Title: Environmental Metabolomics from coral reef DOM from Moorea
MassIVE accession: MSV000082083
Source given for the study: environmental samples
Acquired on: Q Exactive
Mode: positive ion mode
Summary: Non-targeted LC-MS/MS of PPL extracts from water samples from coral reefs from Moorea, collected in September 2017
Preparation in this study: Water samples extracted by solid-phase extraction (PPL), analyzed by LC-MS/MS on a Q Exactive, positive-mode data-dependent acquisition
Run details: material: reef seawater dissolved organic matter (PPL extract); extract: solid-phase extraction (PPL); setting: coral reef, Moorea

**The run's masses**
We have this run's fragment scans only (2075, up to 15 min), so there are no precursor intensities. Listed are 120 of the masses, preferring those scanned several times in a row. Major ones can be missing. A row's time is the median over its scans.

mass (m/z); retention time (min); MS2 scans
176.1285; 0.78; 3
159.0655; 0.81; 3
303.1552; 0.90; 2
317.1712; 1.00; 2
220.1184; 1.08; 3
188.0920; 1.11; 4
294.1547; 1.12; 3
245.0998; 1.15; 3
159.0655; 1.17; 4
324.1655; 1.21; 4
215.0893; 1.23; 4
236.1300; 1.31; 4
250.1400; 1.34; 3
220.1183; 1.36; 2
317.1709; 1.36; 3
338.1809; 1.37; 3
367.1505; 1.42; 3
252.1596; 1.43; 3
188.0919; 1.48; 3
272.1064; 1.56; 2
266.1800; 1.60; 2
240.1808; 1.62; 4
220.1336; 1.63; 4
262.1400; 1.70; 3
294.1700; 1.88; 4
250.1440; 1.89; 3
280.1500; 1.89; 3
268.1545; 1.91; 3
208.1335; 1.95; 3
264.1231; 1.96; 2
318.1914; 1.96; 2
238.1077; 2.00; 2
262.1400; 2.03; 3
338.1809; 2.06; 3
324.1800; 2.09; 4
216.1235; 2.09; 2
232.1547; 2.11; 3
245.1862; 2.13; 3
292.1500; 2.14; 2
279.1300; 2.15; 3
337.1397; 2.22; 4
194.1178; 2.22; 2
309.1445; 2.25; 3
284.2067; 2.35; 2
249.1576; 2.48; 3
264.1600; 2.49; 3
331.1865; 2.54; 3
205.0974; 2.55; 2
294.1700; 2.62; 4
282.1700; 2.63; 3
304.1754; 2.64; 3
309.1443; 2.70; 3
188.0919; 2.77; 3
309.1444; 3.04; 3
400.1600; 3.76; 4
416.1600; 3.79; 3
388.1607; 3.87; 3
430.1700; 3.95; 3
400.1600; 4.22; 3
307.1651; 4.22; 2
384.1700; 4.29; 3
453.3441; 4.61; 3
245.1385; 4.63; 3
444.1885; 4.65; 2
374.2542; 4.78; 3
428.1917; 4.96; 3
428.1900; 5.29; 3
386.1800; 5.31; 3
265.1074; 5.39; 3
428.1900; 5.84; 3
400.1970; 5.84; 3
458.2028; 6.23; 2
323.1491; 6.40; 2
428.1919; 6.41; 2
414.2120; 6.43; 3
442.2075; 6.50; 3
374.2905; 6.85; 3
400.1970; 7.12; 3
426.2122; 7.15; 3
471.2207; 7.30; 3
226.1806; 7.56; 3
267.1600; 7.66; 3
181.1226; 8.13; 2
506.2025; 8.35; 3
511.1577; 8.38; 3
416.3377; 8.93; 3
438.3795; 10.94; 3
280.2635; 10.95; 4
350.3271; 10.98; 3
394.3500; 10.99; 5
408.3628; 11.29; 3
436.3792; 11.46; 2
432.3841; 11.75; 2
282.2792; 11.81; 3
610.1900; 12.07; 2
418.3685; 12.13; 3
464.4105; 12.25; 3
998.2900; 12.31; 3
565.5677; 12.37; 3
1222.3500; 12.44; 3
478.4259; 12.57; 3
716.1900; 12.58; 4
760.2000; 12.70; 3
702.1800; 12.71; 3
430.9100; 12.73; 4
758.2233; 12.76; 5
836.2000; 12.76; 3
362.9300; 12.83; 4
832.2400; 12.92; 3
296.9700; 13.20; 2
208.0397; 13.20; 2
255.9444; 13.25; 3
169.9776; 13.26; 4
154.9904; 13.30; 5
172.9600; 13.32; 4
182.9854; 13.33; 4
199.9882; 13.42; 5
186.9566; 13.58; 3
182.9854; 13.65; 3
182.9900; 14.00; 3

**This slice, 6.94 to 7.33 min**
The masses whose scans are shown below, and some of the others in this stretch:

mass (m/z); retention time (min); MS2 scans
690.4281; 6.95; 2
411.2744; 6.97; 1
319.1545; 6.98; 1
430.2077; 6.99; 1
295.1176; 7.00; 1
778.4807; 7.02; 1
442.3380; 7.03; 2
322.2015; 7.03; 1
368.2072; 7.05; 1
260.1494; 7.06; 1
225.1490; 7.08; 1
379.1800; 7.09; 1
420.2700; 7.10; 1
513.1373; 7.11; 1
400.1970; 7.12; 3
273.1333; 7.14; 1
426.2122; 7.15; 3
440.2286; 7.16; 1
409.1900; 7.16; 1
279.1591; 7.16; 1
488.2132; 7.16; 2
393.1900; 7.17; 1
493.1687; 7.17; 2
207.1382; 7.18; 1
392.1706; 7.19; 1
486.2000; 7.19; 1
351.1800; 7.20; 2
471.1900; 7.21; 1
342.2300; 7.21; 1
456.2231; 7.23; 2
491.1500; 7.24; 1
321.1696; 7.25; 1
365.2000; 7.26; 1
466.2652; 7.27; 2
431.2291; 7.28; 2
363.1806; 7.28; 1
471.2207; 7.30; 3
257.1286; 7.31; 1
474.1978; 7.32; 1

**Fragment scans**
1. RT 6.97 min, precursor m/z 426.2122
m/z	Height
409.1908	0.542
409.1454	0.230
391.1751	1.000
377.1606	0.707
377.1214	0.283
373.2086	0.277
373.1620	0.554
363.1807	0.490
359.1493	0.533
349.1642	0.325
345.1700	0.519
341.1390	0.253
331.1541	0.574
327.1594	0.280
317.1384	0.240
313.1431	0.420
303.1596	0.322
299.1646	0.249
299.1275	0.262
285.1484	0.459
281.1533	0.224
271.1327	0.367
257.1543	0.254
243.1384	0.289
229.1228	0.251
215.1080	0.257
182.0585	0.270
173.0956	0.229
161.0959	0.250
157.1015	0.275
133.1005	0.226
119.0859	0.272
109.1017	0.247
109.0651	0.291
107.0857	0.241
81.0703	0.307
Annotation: Ion C21H32NO8+, likely [M+NH4]+ of C21H28O8; structure open. Estimated probability 0.93.
Peaks: m/z 391.1751 C21H27O7+ loss of H2O + NH3 | m/z 377.1606 C20H25O7+ | m/z 363.1807 C20H27O6+ loss of CH5NO2 | m/z 359.1493 C20H23O6+ | m/z 349.1642 C19H25O6+ loss of C2H7NO2 | m/z 345.1700 C20H25O5+ | m/z 341.1390 C20H21O5+ | m/z 331.1541 C19H23O5+ | m/z 327.1594 C20H23O4+ | m/z 317.1384 C18H21O5+ | m/z 313.1431 C19H21O4+ | m/z 303.1596 C18H23O4+ | m/z 299.1646 C19H23O3+ | m/z 299.1275 C18H19O4+ | m/z 285.1484 C18H21O3+ | m/z 281.1533 C19H21O2+ | m/z 257.1543 C17H21O2+ | m/z 243.1384 C16H19O2+ | m/z 229.1228 C15H17O2+ | m/z 173.0956 C12H13O+ | m/z 161.0959 C11H13O+ | m/z 157.1015 C12H13+ | m/z 133.1005 C10H13+ | m/z 119.0859 C9H11+ | m/z 109.1017 C8H13+ | m/z 109.0651 C7H9O+ | m/z 107.0857 C8H11+ | m/z 81.0703 C6H9+

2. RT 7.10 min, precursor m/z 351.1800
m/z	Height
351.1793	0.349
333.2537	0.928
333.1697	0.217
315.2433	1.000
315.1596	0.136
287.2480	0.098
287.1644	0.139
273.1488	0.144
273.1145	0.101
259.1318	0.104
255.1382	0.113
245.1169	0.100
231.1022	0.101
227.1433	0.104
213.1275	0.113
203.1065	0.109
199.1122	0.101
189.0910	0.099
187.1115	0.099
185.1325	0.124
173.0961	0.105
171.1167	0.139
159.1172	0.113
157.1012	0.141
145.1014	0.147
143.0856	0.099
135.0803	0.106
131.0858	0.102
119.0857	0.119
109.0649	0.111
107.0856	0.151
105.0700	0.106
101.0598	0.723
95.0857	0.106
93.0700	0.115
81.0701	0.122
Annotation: Ion C19H27O6+, likely [M+H]+ of C19H26O6; structure open. Estimated probability 0.72.
Peaks: m/z 351.1793 precursor | m/z 333.1697 C19H25O5+ loss of H2O | m/z 315.1596 C19H23O4+ loss of 2 H2O | m/z 287.1644 C18H23O3+ loss of CH2O2 + H2O | m/z 273.1488 C17H21O3+ loss of C2H6O3 | m/z 255.1382 C17H19O2+ | m/z 245.1169 C15H17O3+ | m/z 231.1022 C14H15O3+ | m/z 227.1433 C16H19O+ | m/z 213.1275 C15H17O+ | m/z 203.1065 C13H15O2+ | m/z 199.1122 C14H15O+ | m/z 189.0910 C12H13O2+ | m/z 187.1115 C13H15O+ | m/z 185.1325 C14H17+ | m/z 173.0961 C12H13O+ | m/z 171.1167 C13H15+ | m/z 159.1172 C12H15+ | m/z 157.1012 C12H13+ | m/z 145.1014 C11H13+ | m/z 143.0856 C11H11+ | m/z 135.0803 C9H11O+ | m/z 131.0858 C10H11+ | m/z 119.0857 C9H11+ | m/z 109.0649 C7H9O+ | m/z 107.0856 C8H11+ | m/z 105.0700 C8H9+ | m/z 101.0598 C5H9O2+ | m/z 95.0857 C7H11+ | m/z 93.0700 C7H9+ | m/z 81.0701 C6H9+

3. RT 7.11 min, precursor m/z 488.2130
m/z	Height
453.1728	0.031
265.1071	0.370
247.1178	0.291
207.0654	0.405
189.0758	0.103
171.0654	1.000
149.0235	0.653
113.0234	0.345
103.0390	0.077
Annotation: Ion C22H34NO11+, likely [M+NH4]+ of C22H30O11; structure open. Estimated probability 0.92. Likely class: Carboxylic acids and derivatives.
Peaks: m/z 265.1071 C14H17O5+ | m/z 247.1178 C11H19O6+ | m/z 207.0654 C11H11O4+ | m/z 189.0758 C8H13O5+ | m/z 171.0654 C8H11O4+ | m/z 149.0235 C8H5O3+ | m/z 113.0234 C5H5O3+ | m/z 103.0390 C4H7O3+

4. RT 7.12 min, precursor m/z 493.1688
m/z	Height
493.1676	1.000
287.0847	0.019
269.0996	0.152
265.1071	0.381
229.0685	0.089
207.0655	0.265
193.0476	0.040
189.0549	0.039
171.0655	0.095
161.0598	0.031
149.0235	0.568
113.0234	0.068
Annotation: Elutes with scan 3, and together they fit one molecule, C22H30O11, as [M+NH4]+ there and [M+Na]+ here. The ion is then C22H30NaO11+.
Peaks: m/z 493.1676 precursor | m/z 269.0996 C11H18NaO6+ | m/z 265.1071 C14H17O5+ | m/z 229.0685 C8H14NaO6+ | m/z 207.0655 C11H11O4+ | m/z 193.0476 C8H10NaO4+ | m/z 189.0549 C11H9O3+ | m/z 171.0655 C8H11O4+ | m/z 161.0598 C10H9O2+ | m/z 149.0235 C8H5O3+ | m/z 113.0234 C5H5O3+

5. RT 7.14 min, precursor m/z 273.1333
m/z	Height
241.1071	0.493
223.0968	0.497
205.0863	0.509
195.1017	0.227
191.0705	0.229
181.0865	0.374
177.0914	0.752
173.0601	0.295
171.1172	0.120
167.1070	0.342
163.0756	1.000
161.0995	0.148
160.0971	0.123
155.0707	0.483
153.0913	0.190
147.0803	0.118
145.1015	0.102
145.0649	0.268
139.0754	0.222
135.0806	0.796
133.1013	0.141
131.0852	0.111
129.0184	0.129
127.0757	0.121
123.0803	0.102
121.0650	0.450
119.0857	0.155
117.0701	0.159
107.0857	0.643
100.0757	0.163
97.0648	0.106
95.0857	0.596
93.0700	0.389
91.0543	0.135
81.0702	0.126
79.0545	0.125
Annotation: Ion C13H21O6+, likely [M+H]+ of C13H20O6; structure open. Estimated probability 0.97.
Peaks: m/z 241.1071 C12H17O5+ loss of CH4O | m/z 223.0968 C12H15O4+ | m/z 205.0863 C12H13O3+ | m/z 195.1017 C11H15O3+ loss of C2H6O3 | m/z 191.0705 C11H11O3+ | m/z 181.0865 C10H13O3+ loss of C3H8O3 | m/z 177.0914 C11H13O2+ | m/z 173.0601 C11H9O2+ | m/z 167.1070 C10H15O2+ | m/z 163.0756 C10H11O2+ | m/z 155.0707 C8H11O3+ | m/z 153.0913 C9H13O2+ | m/z 147.0803 C10H11O+ | m/z 145.1015 C11H13+ | m/z 145.0649 C10H9O+ | m/z 139.0754 C8H11O2+ | m/z 135.0806 C9H11O+ | m/z 133.1013 C10H13+ | m/z 131.0852 C10H11+ | m/z 129.0184 C5H5O4+ | m/z 127.0757 C7H11O2+ | m/z 123.0803 C8H11O+ | m/z 121.0650 C8H9O+ | m/z 119.0857 C9H11+ | m/z 117.0701 C9H9+ | m/z 107.0857 C8H11+ | m/z 97.0648 C6H9O+ | m/z 95.0857 C7H11+ | m/z 93.0700 C7H9+ | m/z 91.0543 C7H7+ | m/z 81.0702 C6H9+ | m/z 79.0545 C6H7+

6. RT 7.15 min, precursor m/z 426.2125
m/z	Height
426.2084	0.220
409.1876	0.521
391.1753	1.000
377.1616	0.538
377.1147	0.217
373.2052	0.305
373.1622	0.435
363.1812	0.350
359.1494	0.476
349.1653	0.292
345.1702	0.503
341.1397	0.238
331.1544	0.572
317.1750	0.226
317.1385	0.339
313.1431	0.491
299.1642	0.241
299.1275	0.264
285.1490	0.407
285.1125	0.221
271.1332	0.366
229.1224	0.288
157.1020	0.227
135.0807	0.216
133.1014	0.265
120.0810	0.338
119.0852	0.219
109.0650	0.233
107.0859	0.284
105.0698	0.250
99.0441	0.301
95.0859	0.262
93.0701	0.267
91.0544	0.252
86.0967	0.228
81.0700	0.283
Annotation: Ion formula C21H32NO8+; adduct and structure open. Estimated probability 1.00.
Peaks: m/z 426.2084 precursor | m/z 391.1753 C21H27O7+ loss of H2O + NH3 | m/z 363.1812 C20H27O6+ loss of CH5NO2 | m/z 359.1494 C20H23O6+ | m/z 349.1653 C19H25O6+ loss of C2H7NO2 | m/z 345.1702 C20H25O5+ | m/z 341.1397 C20H21O5+ | m/z 331.1544 C19H23O5+ | m/z 317.1750 C19H25O4+ | m/z 317.1385 C18H21O5+ | m/z 313.1431 C19H21O4+ | m/z 299.1642 C19H23O3+ | m/z 299.1275 C18H19O4+ | m/z 285.1490 C18H21O3+ | m/z 229.1224 C15H17O2+ | m/z 157.1020 C12H13+ | m/z 135.0807 C9H11O+ | m/z 133.1014 C10H13+ | m/z 119.0852 C9H11+ | m/z 109.0650 C7H9O+ | m/z 107.0859 C8H11+ | m/z 105.0698 C8H9+ | m/z 99.0441 C5H7O2+ | m/z 95.0859 C7H11+ | m/z 93.0701 C7H9+ | m/z 91.0544 C7H7+ | m/z 81.0700 C6H9+

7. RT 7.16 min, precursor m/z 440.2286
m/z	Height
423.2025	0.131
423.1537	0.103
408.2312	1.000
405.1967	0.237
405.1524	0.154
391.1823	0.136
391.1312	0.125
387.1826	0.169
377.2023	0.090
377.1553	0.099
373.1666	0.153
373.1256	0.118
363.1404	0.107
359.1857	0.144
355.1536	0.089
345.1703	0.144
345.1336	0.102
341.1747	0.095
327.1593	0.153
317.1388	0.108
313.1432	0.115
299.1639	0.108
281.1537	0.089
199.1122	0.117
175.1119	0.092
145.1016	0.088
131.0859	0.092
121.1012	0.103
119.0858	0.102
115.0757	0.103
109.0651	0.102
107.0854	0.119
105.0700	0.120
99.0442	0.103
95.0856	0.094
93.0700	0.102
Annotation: Ion formula C22H34NO8+; adduct and structure open. A better scan would help confirm this.

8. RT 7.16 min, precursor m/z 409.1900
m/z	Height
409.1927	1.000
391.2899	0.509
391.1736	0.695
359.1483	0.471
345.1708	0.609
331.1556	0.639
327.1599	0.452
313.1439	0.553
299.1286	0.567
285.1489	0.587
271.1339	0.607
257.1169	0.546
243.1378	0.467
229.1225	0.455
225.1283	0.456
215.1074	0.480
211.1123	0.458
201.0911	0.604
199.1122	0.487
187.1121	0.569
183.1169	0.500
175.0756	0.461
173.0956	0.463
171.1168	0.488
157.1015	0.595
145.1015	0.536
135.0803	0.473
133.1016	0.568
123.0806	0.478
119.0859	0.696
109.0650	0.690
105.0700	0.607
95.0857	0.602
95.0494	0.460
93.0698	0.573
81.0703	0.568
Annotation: Reads as calcium adduct ion (CaC18H31N3O5+). A better scan would help confirm this. Estimated probability 0.69.

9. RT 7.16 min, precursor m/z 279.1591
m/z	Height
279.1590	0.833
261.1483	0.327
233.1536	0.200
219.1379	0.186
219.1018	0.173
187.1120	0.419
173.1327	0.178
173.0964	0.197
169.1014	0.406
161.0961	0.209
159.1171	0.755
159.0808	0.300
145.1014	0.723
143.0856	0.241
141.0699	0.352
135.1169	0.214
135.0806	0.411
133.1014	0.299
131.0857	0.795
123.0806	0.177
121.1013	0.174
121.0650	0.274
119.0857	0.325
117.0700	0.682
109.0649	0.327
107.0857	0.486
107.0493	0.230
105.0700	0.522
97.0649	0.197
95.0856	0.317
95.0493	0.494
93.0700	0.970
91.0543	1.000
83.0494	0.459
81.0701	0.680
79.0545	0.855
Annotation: Ion C16H23O4+, likely [M+H]+ of C16H22O4; structure open. Estimated probability 0.85.
Peaks: m/z 279.1590 precursor | m/z 261.1483 C16H21O3+ loss of H2O | m/z 233.1536 C15H21O2+ loss of CH2O2 | m/z 219.1379 C14H19O2+ loss of C2H4O2 | m/z 219.1018 C13H15O3+ loss of C3H8O | m/z 187.1120 C13H15O+ loss of C3H8O3 | m/z 173.1327 C13H17+ | m/z 173.0964 C12H13O+ | m/z 169.1014 C13H13+ | m/z 161.0961 C11H13O+ | m/z 159.1171 C12H15+ | m/z 159.0808 C11H11O+ | m/z 145.1014 C11H13+ | m/z 143.0856 C11H11+ | m/z 141.0699 C11H9+ | m/z 135.1169 C10H15+ | m/z 135.0806 C9H11O+ | m/z 133.1014 C10H13+ | m/z 131.0857 C10H11+ | m/z 123.0806 C8H11O+ | m/z 121.1013 C9H13+ | m/z 121.0650 C8H9O+ | m/z 119.0857 C9H11+ | m/z 117.0700 C9H9+ | m/z 109.0649 C7H9O+ | m/z 107.0857 C8H11+ | m/z 107.0493 C7H7O+ | m/z 105.0700 C8H9+ | m/z 97.0649 C6H9O+ | m/z 95.0856 C7H11+ | m/z 95.0493 C6H7O+ | m/z 93.0700 C7H9+ | m/z 91.0543 C7H7+ | m/z 83.0494 C5H7O+ | m/z 81.0701 C6H9+ | m/z 79.0545 C6H7+

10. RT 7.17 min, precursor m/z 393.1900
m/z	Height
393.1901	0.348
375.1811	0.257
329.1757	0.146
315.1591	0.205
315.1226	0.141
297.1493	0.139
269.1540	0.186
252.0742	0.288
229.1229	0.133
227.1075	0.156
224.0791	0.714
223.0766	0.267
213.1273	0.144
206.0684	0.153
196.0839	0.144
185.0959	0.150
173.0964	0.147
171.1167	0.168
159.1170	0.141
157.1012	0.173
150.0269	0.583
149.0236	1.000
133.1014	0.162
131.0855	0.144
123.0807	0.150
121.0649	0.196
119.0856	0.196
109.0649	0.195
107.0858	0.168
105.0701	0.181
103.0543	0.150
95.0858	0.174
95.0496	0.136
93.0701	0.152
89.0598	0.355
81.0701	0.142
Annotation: Ion C21H29O7+, likely [M+H]+ of C21H28O7; structure open. A better scan would help confirm this. Estimated probability 0.78.
Peaks: m/z 393.1901 precursor | m/z 375.1811 C21H27O6+ loss of H2O | m/z 329.1757 C20H25O4+ loss of CH2O2 + H2O | m/z 315.1591 C19H23O4+ loss of C2H6O3 | m/z 315.1226 C18H19O5+ | m/z 297.1493 C19H21O3+ | m/z 269.1540 C18H21O2+ | m/z 229.1229 C15H17O2+ | m/z 227.1075 C15H15O2+ | m/z 213.1273 C15H17O+ | m/z 185.0959 C13H13O+ | m/z 173.0964 C12H13O+ | m/z 171.1167 C13H15+ | m/z 159.1170 C12H15+ | m/z 157.1012 C12H13+ | m/z 149.0236 C8H5O3+ | m/z 133.1014 C10H13+ | m/z 131.0855 C10H11+ | m/z 123.0807 C8H11O+ | m/z 121.0649 C8H9O+ | m/z 119.0856 C9H11+ | m/z 109.0649 C7H9O+ | m/z 107.0858 C8H11+ | m/z 105.0701 C8H9+ | m/z 103.0543 C8H7+ | m/z 95.0858 C7H11+ | m/z 95.0496 C6H7O+ | m/z 93.0701 C7H9+ | m/z 89.0598 C4H9O2+ | m/z 81.0701 C6H9+

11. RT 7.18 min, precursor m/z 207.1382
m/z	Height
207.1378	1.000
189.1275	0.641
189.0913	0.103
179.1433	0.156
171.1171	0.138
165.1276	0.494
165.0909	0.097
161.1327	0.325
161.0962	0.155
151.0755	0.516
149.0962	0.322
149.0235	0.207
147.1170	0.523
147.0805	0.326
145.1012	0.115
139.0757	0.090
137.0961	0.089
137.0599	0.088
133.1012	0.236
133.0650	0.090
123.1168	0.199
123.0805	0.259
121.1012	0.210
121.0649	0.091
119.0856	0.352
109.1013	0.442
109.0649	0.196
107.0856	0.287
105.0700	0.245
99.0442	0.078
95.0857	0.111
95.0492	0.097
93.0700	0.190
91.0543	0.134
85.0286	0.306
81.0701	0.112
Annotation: Ion formula C13H19O2+; adduct and structure open. Estimated probability 1.00.
Peaks: m/z 207.1378 precursor | m/z 189.1275 C13H17O+ loss of H2O | m/z 179.1433 C12H19O+ loss of CO | m/z 171.1171 C13H15+ loss of 2 H2O | m/z 165.1276 C11H17O+ loss of C2H2O | m/z 165.0909 C10H13O2+ loss of C3H6 | m/z 161.1327 C12H17+ loss of CH2O2 | m/z 161.0962 C11H13O+ loss of C2H6O | m/z 151.0755 C9H11O2+ loss of C4H8 | m/z 149.0962 C10H13O+ loss of C3H6O | m/z 147.1170 C11H15+ loss of C2H4O2 | m/z 147.0805 C10H11O+ loss of C3H8O | m/z 145.1012 C11H13+ loss of C2H6O2 | m/z 139.0757 C8H11O2+ loss of C5H8 | m/z 137.0961 C9H13O+ loss of C4H6O | m/z 137.0599 C8H9O2+ loss of C5H10 | m/z 133.1012 C10H13+ loss of C3H6O2 | m/z 133.0650 C9H9O+ loss of C4H10O | m/z 123.1168 C9H15+ loss of C4H4O2 | m/z 123.0805 C8H11O+ loss of C5H8O | m/z 121.1012 C9H13+ loss of C4H6O2 | m/z 121.0649 C8H9O+ loss of C5H10O | m/z 119.0856 C9H11+ loss of C4H8O2 | m/z 109.1013 C8H13+ loss of C5H6O2 | m/z 109.0649 C7H9O+ loss of C6H10O | m/z 107.0856 C8H11+ | m/z 105.0700 C8H9+ | m/z 99.0442 C5H7O2+ | m/z 95.0857 C7H11+ | m/z 95.0492 C6H7O+ | m/z 93.0700 C7H9+ | m/z 91.0543 C7H7+ | m/z 85.0286 C4H5O2+ | m/z 81.0701 C6H9+

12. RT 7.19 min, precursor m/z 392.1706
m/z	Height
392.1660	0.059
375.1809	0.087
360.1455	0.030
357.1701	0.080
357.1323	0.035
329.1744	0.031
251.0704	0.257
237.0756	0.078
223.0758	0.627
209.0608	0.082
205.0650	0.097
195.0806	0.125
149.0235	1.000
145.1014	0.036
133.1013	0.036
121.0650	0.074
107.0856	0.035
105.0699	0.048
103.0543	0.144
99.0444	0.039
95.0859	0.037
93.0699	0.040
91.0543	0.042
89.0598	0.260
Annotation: Ion C20H26NO7+, likely [M+NH4]+ of C20H22O7; structure open. Estimated probability 0.88.
Peaks: m/z 237.0756 C12H13O5+ | m/z 209.0608 C14H9O2+ | m/z 205.0650 C15H9O+ | m/z 195.0806 C14H11O+ | m/z 149.0235 C8H5O3+ | m/z 121.0650 C8H9O+ | m/z 105.0699 C8H9+ | m/z 103.0543 C8H7+ | m/z 93.0699 C7H9+ | m/z 91.0543 C7H7+ | m/z 89.0598 C4H9O2+

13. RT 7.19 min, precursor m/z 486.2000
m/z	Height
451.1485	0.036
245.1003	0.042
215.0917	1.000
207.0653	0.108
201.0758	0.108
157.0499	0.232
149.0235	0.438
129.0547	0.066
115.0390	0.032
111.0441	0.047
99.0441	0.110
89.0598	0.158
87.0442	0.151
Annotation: Ranked ion formulas (unconfirmed): C19H36NO11S+ 0.45. Small ions: 157.0499 C7H9O4+, 129.0547 C6H9O3+, 99.0441 C5H7O2+, 89.0598 C4H9O2+, 87.0442 C4H7O2+. Often a marker: 89.0598 (polyethylene glycol unit); isomers are possible.

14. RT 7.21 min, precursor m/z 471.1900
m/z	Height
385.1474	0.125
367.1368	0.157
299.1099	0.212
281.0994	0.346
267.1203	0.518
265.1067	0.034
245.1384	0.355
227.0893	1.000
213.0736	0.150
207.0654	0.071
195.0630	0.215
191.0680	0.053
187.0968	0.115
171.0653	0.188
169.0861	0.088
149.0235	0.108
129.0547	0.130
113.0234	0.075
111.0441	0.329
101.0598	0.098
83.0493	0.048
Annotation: Small ions: 171.0653 C8H11O4+, 169.0861 C9H13O3+, 129.0547 C6H9O3+, 113.0234 C5H5O3+, 111.0441 C6H7O2+, 101.0598 C5H9O2+.

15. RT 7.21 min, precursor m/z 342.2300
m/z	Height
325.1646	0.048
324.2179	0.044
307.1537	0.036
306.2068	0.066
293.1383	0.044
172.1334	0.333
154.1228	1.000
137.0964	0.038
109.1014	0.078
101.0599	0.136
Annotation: Small ions: 154.1228 C9H16NO+, 109.1014 C8H13+, 101.0599 C5H9O2+.

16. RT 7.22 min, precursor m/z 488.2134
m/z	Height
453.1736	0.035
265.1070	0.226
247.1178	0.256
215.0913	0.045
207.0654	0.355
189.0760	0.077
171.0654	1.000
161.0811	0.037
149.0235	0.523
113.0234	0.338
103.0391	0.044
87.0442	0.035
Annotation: Ion C22H34NO11+, likely [M+NH4]+ of C22H30O11; structure open. Estimated probability 0.92. Likely class: Carboxylic acids and derivatives.
Peaks: m/z 265.1070 C14H17O5+ | m/z 247.1178 C11H19O6+ | m/z 215.0913 C10H15O5+ | m/z 207.0654 C11H11O4+ | m/z 189.0760 C8H13O5+ | m/z 171.0654 C8H11O4+ | m/z 149.0235 C8H5O3+ | m/z 113.0234 C5H5O3+ | m/z 103.0391 C4H7O3+

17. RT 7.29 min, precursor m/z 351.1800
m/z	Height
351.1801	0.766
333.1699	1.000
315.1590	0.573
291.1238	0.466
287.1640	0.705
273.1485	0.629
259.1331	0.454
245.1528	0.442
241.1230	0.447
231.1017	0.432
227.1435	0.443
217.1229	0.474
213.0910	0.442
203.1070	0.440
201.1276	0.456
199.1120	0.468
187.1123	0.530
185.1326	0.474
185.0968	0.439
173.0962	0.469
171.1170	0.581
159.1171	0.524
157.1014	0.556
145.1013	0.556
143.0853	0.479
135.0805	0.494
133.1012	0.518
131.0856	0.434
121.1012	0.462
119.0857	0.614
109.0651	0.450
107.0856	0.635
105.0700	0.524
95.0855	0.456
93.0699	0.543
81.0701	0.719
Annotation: Ion formula C19H27O6+; adduct and structure open. Estimated probability 0.97.
Peaks: m/z 351.1801 precursor | m/z 333.1699 C19H25O5+ loss of H2O | m/z 315.1590 C19H23O4+ loss of 2 H2O | m/z 291.1238 C16H19O5+ loss of C3H8O | m/z 287.1640 C18H23O3+ loss of CH2O2 + H2O | m/z 273.1485 C17H21O3+ loss of C2H6O3 | m/z 259.1331 C16H19O3+ loss of C3H8O3 | m/z 241.1230 C16H17O2+ | m/z 231.1017 C14H15O3+ | m/z 227.1435 C16H19O+ | m/z 217.1229 C14H17O2+ | m/z 203.1070 C13H15O2+ | m/z 201.1276 C14H17O+ | m/z 199.1120 C14H15O+ | m/z 187.1123 C13H15O+ | m/z 185.1326 C14H17+ | m/z 185.0968 C13H13O+ | m/z 173.0962 C12H13O+ | m/z 171.1170 C13H15+ | m/z 159.1171 C12H15+ | m/z 157.1014 C12H13+ | m/z 145.1013 C11H13+ | m/z 143.0853 C11H11+ | m/z 135.0805 C9H11O+ | m/z 133.1012 C10H13+ | m/z 131.0856 C10H11+ | m/z 121.1012 C9H13+ | m/z 119.0857 C9H11+ | m/z 109.0651 C7H9O+ | m/z 107.0856 C8H11+ | m/z 105.0700 C8H9+ | m/z 95.0855 C7H11+ | m/z 93.0699 C7H9+ | m/z 81.0701 C6H9+

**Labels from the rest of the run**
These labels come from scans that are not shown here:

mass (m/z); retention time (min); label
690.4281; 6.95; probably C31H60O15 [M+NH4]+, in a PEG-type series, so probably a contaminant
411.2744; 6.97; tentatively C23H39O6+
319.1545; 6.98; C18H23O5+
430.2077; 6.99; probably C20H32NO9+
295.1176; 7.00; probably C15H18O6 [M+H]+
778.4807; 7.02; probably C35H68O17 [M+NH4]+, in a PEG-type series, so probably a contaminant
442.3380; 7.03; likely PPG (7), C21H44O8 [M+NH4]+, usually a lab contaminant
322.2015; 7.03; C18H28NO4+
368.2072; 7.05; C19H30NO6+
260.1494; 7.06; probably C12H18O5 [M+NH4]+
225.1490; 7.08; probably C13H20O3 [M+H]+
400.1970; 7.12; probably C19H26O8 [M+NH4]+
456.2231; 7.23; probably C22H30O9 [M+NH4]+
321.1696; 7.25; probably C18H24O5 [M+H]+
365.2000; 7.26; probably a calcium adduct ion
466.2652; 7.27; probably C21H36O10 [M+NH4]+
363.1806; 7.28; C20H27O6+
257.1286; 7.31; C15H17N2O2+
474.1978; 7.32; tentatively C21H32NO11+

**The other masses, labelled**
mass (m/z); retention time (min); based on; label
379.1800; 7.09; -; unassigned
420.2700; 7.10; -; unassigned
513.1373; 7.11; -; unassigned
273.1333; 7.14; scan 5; probably C13H20O6 [M+H]+
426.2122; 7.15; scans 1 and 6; probably C21H28O8 [M+NH4]+
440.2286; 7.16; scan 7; probably C22H34NO8+
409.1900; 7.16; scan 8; probably a calcium adduct ion
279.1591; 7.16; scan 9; probably C16H22O4 [M+H]+
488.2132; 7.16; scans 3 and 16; probably C22H30O11 [M+NH4]+
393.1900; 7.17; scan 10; probably C21H28O7 [M+H]+
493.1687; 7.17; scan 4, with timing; probably [M+Na]+ of the molecule that gives 488.2132 (C22H30O11)
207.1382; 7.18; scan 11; C13H19O2+
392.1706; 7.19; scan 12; probably C20H22O7 [M+NH4]+
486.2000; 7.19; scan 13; unassigned
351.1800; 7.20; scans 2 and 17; probably C19H26O6 [M+H]+
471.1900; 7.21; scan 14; unassigned
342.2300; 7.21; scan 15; unassigned
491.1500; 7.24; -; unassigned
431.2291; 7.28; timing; probably [M+H-H2O]+ of the molecule that gives 466.2652 (C21H36O10)
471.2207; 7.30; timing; probably [M+Na]+ of the molecule that gives 466.2652 (C21H36O10)

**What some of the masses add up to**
- At 7.16 min, 2 masses probably come from one molecule, C22H30O11: 488.2132 [M+NH4]+ and 493.1687 [M+Na]+.
- At 7.27 min, 3 masses probably come from one molecule, C21H36O10: 466.2652 [M+NH4]+, 471.2207 [M+Na]+ and 431.2291 [M+H-H2O]+.